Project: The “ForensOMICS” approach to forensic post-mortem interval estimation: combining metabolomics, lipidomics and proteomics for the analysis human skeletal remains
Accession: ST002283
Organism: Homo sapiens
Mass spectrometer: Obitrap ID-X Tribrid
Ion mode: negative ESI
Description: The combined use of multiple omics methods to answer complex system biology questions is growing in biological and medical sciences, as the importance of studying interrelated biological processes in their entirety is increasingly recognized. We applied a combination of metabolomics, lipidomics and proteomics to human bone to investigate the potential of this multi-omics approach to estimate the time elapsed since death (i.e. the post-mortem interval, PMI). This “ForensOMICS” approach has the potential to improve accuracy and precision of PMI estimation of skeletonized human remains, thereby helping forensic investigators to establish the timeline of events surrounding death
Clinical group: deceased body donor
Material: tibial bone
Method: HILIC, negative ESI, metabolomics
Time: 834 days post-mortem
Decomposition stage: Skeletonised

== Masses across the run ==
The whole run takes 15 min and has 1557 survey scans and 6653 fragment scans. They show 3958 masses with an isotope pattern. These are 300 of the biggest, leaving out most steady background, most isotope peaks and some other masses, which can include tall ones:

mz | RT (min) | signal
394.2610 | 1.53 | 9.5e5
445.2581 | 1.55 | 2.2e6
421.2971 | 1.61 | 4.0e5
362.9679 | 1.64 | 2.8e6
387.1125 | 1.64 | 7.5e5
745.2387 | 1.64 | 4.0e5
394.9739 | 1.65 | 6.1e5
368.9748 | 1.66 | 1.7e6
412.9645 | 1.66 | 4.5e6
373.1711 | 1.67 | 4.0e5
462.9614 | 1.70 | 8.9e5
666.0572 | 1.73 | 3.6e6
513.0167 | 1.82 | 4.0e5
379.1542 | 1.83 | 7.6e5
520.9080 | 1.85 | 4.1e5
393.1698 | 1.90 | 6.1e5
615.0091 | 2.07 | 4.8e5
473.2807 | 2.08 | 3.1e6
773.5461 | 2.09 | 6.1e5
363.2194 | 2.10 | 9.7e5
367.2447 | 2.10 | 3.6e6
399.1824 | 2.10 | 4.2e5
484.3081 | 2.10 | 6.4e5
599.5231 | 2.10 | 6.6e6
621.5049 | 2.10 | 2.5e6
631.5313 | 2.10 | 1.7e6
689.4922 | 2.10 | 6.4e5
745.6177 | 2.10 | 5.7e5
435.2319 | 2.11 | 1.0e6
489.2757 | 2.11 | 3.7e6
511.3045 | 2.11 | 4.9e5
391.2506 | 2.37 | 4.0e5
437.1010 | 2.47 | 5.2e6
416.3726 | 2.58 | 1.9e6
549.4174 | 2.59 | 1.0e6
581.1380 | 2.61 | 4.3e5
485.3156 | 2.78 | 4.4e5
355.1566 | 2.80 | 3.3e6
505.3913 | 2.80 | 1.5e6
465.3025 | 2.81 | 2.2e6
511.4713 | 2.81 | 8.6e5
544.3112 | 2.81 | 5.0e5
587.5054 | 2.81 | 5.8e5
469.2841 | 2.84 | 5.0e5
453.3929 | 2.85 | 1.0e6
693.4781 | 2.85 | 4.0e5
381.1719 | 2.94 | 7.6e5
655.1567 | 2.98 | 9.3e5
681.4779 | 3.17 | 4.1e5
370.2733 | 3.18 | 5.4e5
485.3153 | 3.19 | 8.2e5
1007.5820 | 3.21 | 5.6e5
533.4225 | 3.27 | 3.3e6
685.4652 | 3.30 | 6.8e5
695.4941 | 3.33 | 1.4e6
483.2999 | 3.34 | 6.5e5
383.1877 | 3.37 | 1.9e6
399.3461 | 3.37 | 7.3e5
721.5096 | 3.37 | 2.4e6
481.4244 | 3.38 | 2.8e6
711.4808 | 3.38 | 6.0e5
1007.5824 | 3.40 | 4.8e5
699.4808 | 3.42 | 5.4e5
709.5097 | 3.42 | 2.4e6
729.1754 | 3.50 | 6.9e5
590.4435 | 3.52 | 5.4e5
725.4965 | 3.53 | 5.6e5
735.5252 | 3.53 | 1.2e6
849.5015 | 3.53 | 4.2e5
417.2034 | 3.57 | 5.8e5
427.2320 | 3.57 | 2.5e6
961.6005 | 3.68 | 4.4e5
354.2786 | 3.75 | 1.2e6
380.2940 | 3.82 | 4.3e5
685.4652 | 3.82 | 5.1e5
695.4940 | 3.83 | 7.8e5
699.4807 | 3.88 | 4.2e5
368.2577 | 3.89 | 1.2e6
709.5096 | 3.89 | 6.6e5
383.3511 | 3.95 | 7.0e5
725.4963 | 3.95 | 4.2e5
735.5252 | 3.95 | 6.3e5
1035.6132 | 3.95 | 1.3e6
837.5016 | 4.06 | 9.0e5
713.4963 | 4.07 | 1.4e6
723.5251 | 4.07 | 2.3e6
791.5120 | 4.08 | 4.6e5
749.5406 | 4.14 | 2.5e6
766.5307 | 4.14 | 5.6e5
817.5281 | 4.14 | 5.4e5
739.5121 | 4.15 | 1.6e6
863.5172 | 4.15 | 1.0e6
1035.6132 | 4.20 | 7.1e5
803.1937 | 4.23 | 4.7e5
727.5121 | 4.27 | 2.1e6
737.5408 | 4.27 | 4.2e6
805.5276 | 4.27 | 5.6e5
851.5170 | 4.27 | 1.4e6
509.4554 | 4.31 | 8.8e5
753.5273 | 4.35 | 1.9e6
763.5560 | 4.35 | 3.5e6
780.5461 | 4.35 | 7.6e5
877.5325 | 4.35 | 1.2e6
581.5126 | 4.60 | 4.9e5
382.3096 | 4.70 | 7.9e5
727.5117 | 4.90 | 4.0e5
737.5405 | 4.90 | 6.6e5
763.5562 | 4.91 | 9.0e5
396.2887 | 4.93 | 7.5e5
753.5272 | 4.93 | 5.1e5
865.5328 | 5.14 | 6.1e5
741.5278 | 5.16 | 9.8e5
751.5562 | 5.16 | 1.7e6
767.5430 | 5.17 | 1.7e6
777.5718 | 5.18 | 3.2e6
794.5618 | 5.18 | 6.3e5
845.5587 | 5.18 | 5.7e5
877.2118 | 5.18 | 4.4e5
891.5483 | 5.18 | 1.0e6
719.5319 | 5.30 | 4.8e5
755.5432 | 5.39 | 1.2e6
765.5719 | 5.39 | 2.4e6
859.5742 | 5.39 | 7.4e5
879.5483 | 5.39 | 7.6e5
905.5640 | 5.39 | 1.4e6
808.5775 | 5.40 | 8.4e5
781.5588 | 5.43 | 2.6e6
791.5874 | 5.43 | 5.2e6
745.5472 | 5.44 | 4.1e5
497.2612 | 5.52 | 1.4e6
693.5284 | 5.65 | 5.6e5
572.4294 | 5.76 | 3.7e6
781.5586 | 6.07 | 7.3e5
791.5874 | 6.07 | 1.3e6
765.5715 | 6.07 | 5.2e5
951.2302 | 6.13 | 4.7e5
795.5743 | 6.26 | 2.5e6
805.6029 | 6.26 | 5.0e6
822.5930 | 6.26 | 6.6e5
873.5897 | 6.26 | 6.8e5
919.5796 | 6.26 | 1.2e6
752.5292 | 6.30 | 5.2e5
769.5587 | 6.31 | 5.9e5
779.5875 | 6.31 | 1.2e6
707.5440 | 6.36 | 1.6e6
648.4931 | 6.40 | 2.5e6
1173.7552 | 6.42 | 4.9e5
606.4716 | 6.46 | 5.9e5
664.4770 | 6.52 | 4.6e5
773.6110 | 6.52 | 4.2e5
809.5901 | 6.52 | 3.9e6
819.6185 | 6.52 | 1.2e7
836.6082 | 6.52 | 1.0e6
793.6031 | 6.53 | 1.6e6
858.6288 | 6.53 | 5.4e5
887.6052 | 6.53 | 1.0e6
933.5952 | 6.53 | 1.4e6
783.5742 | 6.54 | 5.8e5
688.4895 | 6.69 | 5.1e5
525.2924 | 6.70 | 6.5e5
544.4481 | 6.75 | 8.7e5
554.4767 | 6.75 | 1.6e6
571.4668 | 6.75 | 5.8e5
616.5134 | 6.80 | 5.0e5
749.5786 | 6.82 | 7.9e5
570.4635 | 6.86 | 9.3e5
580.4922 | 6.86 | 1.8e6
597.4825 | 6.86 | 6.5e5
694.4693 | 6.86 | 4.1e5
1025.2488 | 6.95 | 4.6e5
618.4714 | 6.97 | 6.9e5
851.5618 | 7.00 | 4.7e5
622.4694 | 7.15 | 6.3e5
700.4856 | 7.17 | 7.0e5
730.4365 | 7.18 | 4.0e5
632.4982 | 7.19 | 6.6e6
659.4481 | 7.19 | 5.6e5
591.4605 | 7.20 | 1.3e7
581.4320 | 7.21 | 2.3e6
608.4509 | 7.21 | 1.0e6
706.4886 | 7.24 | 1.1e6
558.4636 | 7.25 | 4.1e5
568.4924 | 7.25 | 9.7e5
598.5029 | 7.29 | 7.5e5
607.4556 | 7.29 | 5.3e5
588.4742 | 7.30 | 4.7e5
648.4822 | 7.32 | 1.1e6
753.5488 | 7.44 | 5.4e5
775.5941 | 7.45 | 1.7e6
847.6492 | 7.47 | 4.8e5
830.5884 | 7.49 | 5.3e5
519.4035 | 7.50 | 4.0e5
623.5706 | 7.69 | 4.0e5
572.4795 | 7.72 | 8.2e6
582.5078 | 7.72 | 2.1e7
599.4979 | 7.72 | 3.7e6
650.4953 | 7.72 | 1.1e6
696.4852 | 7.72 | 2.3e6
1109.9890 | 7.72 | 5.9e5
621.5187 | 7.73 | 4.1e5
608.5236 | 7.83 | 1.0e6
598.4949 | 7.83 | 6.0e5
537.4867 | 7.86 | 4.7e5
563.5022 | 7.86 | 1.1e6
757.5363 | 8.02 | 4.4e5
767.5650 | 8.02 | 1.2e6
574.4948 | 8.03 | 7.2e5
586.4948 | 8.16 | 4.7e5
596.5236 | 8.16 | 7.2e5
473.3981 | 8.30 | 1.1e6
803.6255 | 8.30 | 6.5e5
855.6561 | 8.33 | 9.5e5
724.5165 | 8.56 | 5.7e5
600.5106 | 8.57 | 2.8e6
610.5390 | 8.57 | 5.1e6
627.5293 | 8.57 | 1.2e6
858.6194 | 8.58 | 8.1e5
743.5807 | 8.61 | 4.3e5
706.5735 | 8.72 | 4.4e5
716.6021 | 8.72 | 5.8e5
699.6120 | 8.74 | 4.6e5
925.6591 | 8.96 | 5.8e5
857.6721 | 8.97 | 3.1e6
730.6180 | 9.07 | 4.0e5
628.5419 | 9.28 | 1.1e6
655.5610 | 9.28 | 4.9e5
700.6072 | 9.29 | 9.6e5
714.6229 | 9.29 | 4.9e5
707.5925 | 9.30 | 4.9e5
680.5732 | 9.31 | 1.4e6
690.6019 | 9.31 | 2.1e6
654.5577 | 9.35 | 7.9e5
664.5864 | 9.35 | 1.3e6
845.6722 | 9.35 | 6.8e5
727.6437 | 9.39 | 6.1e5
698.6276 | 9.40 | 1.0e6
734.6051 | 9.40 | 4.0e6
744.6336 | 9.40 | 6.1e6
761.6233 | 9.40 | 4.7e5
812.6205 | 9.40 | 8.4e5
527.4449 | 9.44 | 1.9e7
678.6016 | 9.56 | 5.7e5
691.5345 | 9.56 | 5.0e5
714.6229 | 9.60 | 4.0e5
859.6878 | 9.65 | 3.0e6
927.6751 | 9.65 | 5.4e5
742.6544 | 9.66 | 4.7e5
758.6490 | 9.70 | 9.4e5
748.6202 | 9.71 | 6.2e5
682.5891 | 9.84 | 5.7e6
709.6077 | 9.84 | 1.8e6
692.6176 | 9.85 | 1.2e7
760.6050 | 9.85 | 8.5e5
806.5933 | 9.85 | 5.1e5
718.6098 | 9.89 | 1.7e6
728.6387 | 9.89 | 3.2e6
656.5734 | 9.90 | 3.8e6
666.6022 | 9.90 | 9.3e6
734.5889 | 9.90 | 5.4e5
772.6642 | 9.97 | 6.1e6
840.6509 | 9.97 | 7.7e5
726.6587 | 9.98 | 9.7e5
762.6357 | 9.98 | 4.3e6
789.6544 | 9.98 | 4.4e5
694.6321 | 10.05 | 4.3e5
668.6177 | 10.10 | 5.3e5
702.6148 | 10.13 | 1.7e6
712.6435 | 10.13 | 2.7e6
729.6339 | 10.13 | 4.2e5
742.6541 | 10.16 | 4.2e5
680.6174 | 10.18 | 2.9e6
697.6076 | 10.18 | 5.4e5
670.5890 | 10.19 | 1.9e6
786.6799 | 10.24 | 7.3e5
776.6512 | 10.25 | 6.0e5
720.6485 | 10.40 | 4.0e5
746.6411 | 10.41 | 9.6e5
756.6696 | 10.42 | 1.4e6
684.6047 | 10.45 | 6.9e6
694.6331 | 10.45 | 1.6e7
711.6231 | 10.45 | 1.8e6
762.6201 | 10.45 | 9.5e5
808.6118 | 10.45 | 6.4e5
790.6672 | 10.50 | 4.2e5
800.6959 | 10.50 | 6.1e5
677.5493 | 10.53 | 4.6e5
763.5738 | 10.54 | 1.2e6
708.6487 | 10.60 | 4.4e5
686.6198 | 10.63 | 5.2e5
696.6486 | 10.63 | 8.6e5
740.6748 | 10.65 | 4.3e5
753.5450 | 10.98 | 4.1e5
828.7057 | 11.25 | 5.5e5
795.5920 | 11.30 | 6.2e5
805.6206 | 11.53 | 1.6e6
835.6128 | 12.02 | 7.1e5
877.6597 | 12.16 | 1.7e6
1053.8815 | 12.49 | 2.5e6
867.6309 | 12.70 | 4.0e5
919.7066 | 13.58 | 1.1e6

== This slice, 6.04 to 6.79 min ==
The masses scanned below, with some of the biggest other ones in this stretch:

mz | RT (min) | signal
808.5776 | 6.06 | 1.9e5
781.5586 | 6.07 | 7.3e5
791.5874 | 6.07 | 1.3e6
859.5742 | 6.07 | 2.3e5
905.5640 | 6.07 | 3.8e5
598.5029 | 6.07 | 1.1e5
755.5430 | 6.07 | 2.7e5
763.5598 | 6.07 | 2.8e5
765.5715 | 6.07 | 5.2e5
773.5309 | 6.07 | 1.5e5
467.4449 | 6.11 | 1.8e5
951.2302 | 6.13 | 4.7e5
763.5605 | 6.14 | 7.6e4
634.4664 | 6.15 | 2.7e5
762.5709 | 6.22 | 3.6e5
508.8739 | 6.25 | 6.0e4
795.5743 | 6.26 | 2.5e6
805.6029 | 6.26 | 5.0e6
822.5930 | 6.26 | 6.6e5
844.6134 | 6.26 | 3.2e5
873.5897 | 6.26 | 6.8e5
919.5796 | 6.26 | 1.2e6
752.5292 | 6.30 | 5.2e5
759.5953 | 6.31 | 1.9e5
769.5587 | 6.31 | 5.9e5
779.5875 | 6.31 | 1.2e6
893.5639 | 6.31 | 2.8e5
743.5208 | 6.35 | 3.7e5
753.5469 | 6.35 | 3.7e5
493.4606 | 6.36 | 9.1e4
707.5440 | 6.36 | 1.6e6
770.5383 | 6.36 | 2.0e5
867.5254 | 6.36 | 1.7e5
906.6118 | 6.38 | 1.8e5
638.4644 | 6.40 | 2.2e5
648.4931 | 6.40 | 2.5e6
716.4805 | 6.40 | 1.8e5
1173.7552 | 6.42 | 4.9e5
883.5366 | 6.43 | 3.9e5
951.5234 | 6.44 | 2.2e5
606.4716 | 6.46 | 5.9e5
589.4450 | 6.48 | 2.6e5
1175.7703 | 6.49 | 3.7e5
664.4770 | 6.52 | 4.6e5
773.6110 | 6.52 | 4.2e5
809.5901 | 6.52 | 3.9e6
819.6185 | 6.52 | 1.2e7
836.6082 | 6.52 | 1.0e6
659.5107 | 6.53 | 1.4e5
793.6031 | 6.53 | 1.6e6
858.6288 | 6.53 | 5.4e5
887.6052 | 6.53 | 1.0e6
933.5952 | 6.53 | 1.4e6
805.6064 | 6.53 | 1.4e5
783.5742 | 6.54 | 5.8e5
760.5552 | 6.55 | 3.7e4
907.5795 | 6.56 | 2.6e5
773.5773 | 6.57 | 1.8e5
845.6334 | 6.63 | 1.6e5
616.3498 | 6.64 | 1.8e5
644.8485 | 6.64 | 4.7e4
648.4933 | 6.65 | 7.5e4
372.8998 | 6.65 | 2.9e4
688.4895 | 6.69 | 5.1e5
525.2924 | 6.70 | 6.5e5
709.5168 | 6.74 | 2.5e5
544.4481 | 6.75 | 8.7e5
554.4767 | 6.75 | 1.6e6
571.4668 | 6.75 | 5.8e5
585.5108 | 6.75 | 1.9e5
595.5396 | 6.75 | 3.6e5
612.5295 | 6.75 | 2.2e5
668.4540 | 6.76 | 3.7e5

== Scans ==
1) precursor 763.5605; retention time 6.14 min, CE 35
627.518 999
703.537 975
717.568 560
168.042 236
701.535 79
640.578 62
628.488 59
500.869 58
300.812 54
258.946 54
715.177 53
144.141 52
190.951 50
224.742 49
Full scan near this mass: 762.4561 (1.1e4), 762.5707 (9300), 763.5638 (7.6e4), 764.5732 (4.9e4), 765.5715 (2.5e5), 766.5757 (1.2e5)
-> Best ion formula, uncertain: C40H80N2O9P-. This scan alone may not settle the call.

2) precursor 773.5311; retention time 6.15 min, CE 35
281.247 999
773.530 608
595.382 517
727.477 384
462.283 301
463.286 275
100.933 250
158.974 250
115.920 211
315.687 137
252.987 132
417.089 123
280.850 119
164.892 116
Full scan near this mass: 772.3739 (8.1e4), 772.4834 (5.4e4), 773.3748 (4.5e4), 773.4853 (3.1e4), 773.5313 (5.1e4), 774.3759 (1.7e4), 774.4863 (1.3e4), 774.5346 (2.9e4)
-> Best ion formula, uncertain: C42H78O10P-. This scan alone may not settle the call. The spectrum may be mixed.

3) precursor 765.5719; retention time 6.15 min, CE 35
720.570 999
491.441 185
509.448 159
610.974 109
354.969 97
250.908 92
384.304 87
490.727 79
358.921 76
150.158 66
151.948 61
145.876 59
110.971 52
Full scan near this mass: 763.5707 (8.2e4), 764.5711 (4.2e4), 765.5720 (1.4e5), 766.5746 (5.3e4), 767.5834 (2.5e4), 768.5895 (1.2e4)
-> Best ion formula, uncertain: C40H80N2O9P-. The selected precursor is its M+2 isotope peak.

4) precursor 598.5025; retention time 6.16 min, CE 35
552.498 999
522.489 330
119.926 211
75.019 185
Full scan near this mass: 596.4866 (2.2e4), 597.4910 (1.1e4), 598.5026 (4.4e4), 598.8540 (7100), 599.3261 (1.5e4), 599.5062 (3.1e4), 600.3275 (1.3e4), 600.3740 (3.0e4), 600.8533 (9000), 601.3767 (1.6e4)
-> Best ion formula, uncertain: C35H68NO6-. Confidence 0.73.
Fragment ions: 522.489 = C33H64NO3- (loss of C2H4O3); 552.498 = C34H66NO4- (loss of CH2O2)

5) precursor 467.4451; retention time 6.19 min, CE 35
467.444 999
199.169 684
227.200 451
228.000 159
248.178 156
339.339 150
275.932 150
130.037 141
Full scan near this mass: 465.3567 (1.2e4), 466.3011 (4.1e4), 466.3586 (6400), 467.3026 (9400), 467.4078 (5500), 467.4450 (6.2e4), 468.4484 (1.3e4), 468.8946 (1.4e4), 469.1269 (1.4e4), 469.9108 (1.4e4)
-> Ion C30H59O3-, likely [M-H]- of C30H60O3; structure open. Confidence 0.70. Likely class: Fatty Acyls. This scan alone may not settle the call.
Fragment ions: 199.169 = C12H23O2-; 227.200 = C14H27O2-; 467.444 = precursor

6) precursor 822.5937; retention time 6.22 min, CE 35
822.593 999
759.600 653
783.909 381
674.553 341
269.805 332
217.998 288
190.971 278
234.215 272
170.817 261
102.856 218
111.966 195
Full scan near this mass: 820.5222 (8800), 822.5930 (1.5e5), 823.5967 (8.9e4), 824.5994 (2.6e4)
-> The ion is C43H84NO13-. This ion alone may not settle the call.

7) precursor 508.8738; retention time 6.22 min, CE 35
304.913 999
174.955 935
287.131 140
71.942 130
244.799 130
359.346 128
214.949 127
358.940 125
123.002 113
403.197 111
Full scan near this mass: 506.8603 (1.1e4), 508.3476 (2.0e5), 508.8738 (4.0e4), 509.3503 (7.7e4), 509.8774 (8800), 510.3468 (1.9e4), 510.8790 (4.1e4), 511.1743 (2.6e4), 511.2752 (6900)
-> Likely inorganic or metal-containing ion. Confidence 0.65. The spectrum may be mixed.

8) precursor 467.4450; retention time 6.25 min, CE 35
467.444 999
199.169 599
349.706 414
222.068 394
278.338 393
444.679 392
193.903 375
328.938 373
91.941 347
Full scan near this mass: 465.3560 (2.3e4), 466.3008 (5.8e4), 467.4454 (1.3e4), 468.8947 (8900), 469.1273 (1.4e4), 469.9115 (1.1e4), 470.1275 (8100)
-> Best ion formula, uncertain: C30H59O3-. This scan alone may not settle the call. Much of the strong signal is not assigned to this ion.

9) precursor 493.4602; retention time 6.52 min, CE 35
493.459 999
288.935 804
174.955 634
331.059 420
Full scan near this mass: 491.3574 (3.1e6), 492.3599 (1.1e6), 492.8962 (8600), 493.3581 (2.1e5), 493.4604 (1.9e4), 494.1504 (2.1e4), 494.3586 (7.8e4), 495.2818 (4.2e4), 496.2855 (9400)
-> Best ion formula, uncertain: C32H61O3-. This scan alone may not settle the call. Much of the strong signal is not assigned to this ion. The spectrum may be mixed.

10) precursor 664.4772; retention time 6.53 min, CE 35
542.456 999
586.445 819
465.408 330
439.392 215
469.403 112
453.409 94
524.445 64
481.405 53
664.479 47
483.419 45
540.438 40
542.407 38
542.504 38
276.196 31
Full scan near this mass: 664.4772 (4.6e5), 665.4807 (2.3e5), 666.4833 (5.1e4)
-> Ranked ion formulas (unconfirmed): C38H66NO8-, score 0.61. If right, neutral C38H67NO8, [M-H]-. Assuming C38H66NO8-: fragments: 586.445 C36H60NO5-, 542.456 C35H60NO3-, 540.438 C35H58NO3-, 524.445 C35H58NO2-, 483.419 C33H55O2-, 481.405 C33H53O2-, 469.403 C32H53O2-, 465.408 C33H53O-, 453.409 C32H53O-, 439.392 C31H51O-.

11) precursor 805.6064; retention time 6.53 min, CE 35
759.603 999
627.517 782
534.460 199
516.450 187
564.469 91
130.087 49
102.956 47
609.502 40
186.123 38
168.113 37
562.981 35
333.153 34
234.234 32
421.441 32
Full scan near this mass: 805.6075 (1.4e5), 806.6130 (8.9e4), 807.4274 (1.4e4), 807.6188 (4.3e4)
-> Best ion formula, uncertain: C45H81N4O8-. Confidence 0.54.
Fragment ions: 130.087 = C6H12NO2-; 516.450 = C32H58N3O2-; 534.460 = C32H60N3O3-; 564.469 = C33H62N3O4-; 759.603 = C44H79N4O6- (loss of CH2O2)

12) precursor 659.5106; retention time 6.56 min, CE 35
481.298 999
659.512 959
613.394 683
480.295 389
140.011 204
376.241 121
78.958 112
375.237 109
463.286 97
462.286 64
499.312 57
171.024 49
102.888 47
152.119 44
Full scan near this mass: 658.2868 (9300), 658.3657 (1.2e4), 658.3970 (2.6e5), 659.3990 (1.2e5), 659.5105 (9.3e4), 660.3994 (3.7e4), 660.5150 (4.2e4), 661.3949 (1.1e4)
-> Best ion formula, uncertain: C36H72N2O6P-. Much of the strong signal is not assigned to this ion. The spectrum may be mixed.

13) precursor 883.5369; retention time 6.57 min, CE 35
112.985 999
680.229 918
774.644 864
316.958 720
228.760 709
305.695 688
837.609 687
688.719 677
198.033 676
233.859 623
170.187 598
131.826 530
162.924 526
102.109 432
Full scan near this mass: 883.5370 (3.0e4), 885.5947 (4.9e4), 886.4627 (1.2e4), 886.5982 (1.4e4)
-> Best ion formula, uncertain: C47H80O13P-. This scan alone may not settle the call. Much of the strong signal is not assigned to this ion.

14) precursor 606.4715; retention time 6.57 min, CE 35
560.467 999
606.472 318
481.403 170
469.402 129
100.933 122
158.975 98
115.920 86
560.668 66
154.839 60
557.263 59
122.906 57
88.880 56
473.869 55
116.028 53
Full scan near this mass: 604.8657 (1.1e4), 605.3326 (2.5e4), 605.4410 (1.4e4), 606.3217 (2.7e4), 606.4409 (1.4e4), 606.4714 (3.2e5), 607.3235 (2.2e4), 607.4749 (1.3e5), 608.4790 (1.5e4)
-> Best ion formula, uncertain: C34H65NNaO6-. This ion alone may not settle the call. Confidence 0.81.
Fragment ions: 560.467 = C33H63NNaO4- (loss of CH2O2); 606.472 = precursor

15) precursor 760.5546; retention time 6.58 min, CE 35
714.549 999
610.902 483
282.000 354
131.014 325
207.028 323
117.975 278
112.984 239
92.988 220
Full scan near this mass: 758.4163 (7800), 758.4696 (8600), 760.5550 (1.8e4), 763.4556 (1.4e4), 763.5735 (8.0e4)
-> The ion is C41H78NO11-. Confidence 0.98. Likely class: Sphingolipids. This scan alone may not settle the call.
Fragment ions: 207.028 = C10H7O5-; 714.549 = C40H76NO9- (loss of CH2O2)

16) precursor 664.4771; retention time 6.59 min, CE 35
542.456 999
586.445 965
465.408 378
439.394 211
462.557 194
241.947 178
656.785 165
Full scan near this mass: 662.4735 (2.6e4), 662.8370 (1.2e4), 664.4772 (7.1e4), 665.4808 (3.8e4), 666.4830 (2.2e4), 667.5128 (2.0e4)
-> Ranked ion formulas (unconfirmed): C38H66NO8-, score 0.69. If right, neutral C38H67NO8, [M-H]-. Assuming C38H66NO8-: fragments: 586.445 C36H60NO5-, 542.456 C35H60NO3-, 465.408 C33H53O-, 439.394 C31H51O-.

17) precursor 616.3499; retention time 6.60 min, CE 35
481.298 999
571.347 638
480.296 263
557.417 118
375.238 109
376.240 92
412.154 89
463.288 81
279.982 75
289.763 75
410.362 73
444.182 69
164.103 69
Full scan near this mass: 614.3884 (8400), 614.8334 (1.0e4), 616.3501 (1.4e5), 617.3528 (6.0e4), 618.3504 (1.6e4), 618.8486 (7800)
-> Ranked ion formulas (unconfirmed): C34H50NO9-, score 0.22.

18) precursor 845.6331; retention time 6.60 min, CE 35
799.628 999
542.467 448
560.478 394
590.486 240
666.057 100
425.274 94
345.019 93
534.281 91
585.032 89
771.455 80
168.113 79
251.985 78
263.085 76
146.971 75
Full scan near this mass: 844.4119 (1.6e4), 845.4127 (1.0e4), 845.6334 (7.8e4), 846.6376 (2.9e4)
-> Best ion formula, uncertain: C48H85N4O8-. Confidence 0.54.
Fragment ions: 168.113 = C8H14N3O-; 425.274 = C21H37N4O5-; 534.281 = C27H40N3O8-; 542.467 = C34H60N3O2-; 590.486 = C35H64N3O4-; 799.628 = C47H83N4O6- (loss of CH2O2)

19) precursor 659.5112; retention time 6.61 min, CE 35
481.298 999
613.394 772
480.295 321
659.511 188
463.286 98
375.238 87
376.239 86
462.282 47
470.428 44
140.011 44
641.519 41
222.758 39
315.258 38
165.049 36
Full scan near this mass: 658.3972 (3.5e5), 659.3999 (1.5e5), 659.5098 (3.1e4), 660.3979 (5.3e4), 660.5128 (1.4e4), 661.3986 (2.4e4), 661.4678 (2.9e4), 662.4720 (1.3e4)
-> Best ion formula, uncertain: C36H72N2O6P-. Much of the strong signal is not assigned to this ion. The spectrum may be mixed.

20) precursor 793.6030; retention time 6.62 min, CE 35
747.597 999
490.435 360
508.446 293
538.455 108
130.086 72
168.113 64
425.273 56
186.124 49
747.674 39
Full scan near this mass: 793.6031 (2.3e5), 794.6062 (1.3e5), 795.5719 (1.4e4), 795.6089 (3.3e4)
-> Best ion formula, uncertain: C42H86N2O9P-. This scan alone may not settle the call. Confidence 0.73.
Fragment ions: 130.086 = C6H12NO2-; 490.435 = C28H61NO3P-; 508.446 = C28H63NO4P-; 538.455 = C29H65NO5P-; 747.597 = C41H84N2O7P- (loss of CH2O2)

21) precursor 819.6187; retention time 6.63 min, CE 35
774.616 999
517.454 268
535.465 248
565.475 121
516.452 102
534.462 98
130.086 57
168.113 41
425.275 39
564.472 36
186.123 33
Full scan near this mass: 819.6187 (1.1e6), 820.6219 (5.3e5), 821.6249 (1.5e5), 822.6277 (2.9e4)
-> Best ion formula, uncertain: C49H85O9-. The selected precursor is its M+2 isotope peak.

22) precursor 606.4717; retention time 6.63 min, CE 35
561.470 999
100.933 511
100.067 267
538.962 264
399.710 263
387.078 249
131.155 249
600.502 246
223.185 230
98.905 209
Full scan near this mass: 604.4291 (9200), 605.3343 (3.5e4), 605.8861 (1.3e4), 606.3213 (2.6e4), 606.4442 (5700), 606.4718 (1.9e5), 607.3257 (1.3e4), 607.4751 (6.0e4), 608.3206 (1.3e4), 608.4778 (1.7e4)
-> The ion is C36H64NO6-. This scan alone may not settle the call. Much of the strong signal is not assigned to this ion.

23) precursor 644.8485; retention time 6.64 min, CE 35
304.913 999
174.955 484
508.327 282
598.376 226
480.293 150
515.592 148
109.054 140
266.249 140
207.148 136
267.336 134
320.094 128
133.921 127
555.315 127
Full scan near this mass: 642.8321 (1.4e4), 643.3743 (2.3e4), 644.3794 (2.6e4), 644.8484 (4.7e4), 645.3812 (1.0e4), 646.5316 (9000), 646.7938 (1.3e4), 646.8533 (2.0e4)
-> Likely inorganic or metal-containing ion. This scan alone may not settle the call. Confidence 0.78.

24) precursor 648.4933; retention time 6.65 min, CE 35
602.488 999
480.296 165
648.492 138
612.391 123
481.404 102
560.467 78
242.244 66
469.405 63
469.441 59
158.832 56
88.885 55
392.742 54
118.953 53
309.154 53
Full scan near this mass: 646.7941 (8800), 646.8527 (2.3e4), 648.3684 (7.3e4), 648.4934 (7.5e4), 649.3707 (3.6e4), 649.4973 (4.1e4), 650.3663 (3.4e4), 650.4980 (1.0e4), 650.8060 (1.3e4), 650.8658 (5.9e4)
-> Best ion formula, uncertain: C36H71ClNO6-. This ion alone may not settle the call. Confidence 0.85.
Fragment ions: 118.953 = C3ClO3-; 469.441 = C33H57O-; 602.488 = C35H69ClNO4- (loss of CH2O2); 648.492 = precursor

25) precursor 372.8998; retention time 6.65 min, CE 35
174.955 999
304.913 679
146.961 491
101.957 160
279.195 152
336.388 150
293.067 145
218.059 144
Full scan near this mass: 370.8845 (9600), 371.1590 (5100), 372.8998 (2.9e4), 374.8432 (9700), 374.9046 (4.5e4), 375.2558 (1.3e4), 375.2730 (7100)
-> Likely inorganic or metal-containing ion. Confidence 0.80.

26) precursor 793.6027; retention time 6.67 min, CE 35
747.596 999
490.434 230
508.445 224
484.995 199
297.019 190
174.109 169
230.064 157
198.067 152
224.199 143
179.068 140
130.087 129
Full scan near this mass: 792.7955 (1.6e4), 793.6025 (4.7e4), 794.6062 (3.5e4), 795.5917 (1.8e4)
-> Best ion formula, uncertain: C42H86N2O9P-. This scan alone may not settle the call. Confidence 0.73.
Fragment ions: 130.087 = C6H12NO2-; 179.068 = C5H11N2O5-; 508.445 = C28H63NO4P-; 747.596 = C41H84N2O7P- (loss of CH2O2)

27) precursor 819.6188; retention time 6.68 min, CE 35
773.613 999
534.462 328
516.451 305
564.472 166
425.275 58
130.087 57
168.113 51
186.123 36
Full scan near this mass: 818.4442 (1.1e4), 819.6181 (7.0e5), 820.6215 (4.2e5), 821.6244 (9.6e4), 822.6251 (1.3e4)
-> Best ion formula, uncertain: C49H85O9-. The selected precursor is its M+2 isotope peak.

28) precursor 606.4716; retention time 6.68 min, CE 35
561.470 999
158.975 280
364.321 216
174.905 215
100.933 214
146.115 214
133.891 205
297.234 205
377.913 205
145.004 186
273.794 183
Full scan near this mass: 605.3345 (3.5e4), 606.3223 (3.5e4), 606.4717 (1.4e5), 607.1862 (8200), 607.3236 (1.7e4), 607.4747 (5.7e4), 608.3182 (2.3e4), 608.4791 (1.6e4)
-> The ion is C36H64NO6-. This scan alone may not settle the call. Much of the strong signal is not assigned to this ion.

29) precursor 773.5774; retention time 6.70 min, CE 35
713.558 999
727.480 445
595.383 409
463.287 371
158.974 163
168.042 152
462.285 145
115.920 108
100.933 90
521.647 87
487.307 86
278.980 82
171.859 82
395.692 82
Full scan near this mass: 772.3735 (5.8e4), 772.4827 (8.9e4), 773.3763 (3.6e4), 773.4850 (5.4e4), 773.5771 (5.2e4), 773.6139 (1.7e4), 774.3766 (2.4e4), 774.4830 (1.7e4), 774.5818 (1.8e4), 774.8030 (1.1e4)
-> [M+HCOO]- of SM 36:2;O2, C41H81N2O6P. The spectrum may be mixed.

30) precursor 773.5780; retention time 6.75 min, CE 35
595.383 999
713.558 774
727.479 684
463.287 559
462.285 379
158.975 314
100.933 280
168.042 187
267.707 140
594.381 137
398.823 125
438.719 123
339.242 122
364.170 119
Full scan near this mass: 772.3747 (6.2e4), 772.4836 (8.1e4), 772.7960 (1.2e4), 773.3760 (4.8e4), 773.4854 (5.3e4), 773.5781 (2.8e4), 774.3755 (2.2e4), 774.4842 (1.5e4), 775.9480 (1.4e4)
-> The ion is C42H82N2O8P-. Much of the strong signal is not assigned to this ion. The spectrum may be mixed.

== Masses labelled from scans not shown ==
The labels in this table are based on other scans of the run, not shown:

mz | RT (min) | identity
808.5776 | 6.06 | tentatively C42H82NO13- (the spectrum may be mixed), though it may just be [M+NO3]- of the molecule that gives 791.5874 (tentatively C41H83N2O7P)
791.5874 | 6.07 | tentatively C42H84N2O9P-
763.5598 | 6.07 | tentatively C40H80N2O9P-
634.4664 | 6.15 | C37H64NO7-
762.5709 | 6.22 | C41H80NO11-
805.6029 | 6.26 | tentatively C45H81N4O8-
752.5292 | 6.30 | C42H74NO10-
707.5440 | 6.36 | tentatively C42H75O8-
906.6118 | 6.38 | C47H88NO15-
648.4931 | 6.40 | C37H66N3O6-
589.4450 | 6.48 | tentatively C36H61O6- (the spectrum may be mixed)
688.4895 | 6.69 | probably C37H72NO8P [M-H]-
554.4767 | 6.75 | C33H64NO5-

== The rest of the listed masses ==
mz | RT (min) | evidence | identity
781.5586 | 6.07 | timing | probably [M+Cl]- of the molecule that gives 791.5874 (tentatively C41H83N2O7P)
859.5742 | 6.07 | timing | probably [M+HCOO+HCOONa]- of the molecule that gives 791.5874 (tentatively C41H83N2O7P)
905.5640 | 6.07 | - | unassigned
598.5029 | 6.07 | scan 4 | tentatively C35H68NO6-
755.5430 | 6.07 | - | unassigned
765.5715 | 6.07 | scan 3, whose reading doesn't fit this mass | unassigned
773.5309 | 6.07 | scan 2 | tentatively C42H78O10P- (the spectrum may be mixed)
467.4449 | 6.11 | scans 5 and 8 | probably C30H60O3 [M-H]-
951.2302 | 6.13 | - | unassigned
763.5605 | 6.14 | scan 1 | tentatively C40H80N2O9P-
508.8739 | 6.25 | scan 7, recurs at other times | probably an inorganic or metal-containing ion (perhaps background, or a peak's tail)
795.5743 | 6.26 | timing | probably [M+Cl]- of the molecule that gives 805.6029 (tentatively C44H80N4O6)
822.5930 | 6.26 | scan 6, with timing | probably C43H84NO13-, though it may just be [M+NO3]- of the molecule that gives 805.6029 (tentatively C44H80N4O6)
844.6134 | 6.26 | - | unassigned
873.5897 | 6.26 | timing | probably [M+HCOO+HCOONa]- of the molecule that gives 805.6029 (tentatively C44H80N4O6)
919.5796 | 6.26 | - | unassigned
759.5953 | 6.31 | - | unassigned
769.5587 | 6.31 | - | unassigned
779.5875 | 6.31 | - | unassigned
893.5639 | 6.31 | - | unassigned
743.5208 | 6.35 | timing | probably [M+Cl]- of the molecule that gives 707.5440 (tentatively C42H76O8)
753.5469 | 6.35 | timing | probably [M+HCOO]- of the molecule that gives 707.5440 (tentatively C42H76O8)
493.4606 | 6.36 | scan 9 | tentatively C32H61O3- (the spectrum may be mixed)
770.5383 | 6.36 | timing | probably [M+NO3]- of the molecule that gives 707.5440 (tentatively C42H76O8)
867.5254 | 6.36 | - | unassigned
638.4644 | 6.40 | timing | probably [M+Cl]- of the molecule that gives 648.4931 (C36H65N3O4)
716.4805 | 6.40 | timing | probably [M+HCOO+HCOONa]- of the molecule that gives 648.4931 (C36H65N3O4)
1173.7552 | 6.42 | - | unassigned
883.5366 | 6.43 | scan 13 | tentatively C47H80O13P- (the spectrum may be mixed)
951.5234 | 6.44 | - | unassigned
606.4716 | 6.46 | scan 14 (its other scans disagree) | tentatively C34H65NNaO6-
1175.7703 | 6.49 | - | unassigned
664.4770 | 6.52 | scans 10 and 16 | unassigned
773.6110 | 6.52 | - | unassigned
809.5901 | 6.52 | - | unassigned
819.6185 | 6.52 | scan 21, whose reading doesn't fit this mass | unassigned
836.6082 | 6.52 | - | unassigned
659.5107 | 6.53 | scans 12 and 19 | tentatively C36H72N2O6P- (the spectrum may be mixed)
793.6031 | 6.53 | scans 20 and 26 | tentatively C42H86N2O9P-
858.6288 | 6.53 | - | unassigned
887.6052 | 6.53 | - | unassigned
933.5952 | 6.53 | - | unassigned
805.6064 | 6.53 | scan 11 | tentatively C45H81N4O8-
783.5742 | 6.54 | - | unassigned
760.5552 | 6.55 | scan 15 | probably C41H78NO11-
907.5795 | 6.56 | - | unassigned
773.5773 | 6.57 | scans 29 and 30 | likely SM 36:2;O2, C41H81N2O6P [M+HCOO]- (the spectrum may be mixed)
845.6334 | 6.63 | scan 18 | tentatively C48H85N4O8-
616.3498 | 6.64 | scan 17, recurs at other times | unassigned (perhaps background, or a peak's tail)
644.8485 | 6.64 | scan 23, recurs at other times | probably an inorganic or metal-containing ion (perhaps background, or a peak's tail)
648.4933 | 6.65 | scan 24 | tentatively C36H71ClNO6-
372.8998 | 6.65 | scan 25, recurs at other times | probably an inorganic or metal-containing ion (perhaps background, or a peak's tail)
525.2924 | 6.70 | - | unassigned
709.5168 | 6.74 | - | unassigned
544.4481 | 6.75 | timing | probably [M+Cl]- of the molecule that gives 554.4767 (C32H63NO3)
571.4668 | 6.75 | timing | probably [M+NO3]- of the molecule that gives 554.4767 (C32H63NO3)
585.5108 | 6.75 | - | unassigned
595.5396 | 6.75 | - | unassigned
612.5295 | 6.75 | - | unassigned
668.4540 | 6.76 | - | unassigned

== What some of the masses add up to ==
- At 6.07 min, 3 masses probably come from one molecule, C41H83N2O7P: 791.5874 [M+HCOO]-, 781.5586 [M+Cl]- and 859.5742 [M+HCOO+HCOONa]-.
- At 6.26 min, 3 masses probably come from one molecule, C44H80N4O6: 805.6029 [M+HCOO]-, 795.5743 [M+Cl]- and 873.5897 [M+HCOO+HCOONa]-.
- At 6.36 min, 4 masses probably come from one molecule, C42H76O8: 707.5440 [M-H]-, 753.5469 [M+HCOO]-, 743.5208 [M+Cl]- and 770.5383 [M+NO3]-.
- At 6.40 min, 3 masses probably come from one molecule, C36H65N3O4: 648.4931 [M+HCOO]-, 638.4644 [M+Cl]- and 716.4805 [M+HCOO+HCOONa]-.
- At 6.75 min, 3 masses probably come from one molecule, C32H63NO3: 554.4767 [M+HCOO]-, 544.4481 [M+Cl]- and 571.4668 [M+NO3]-.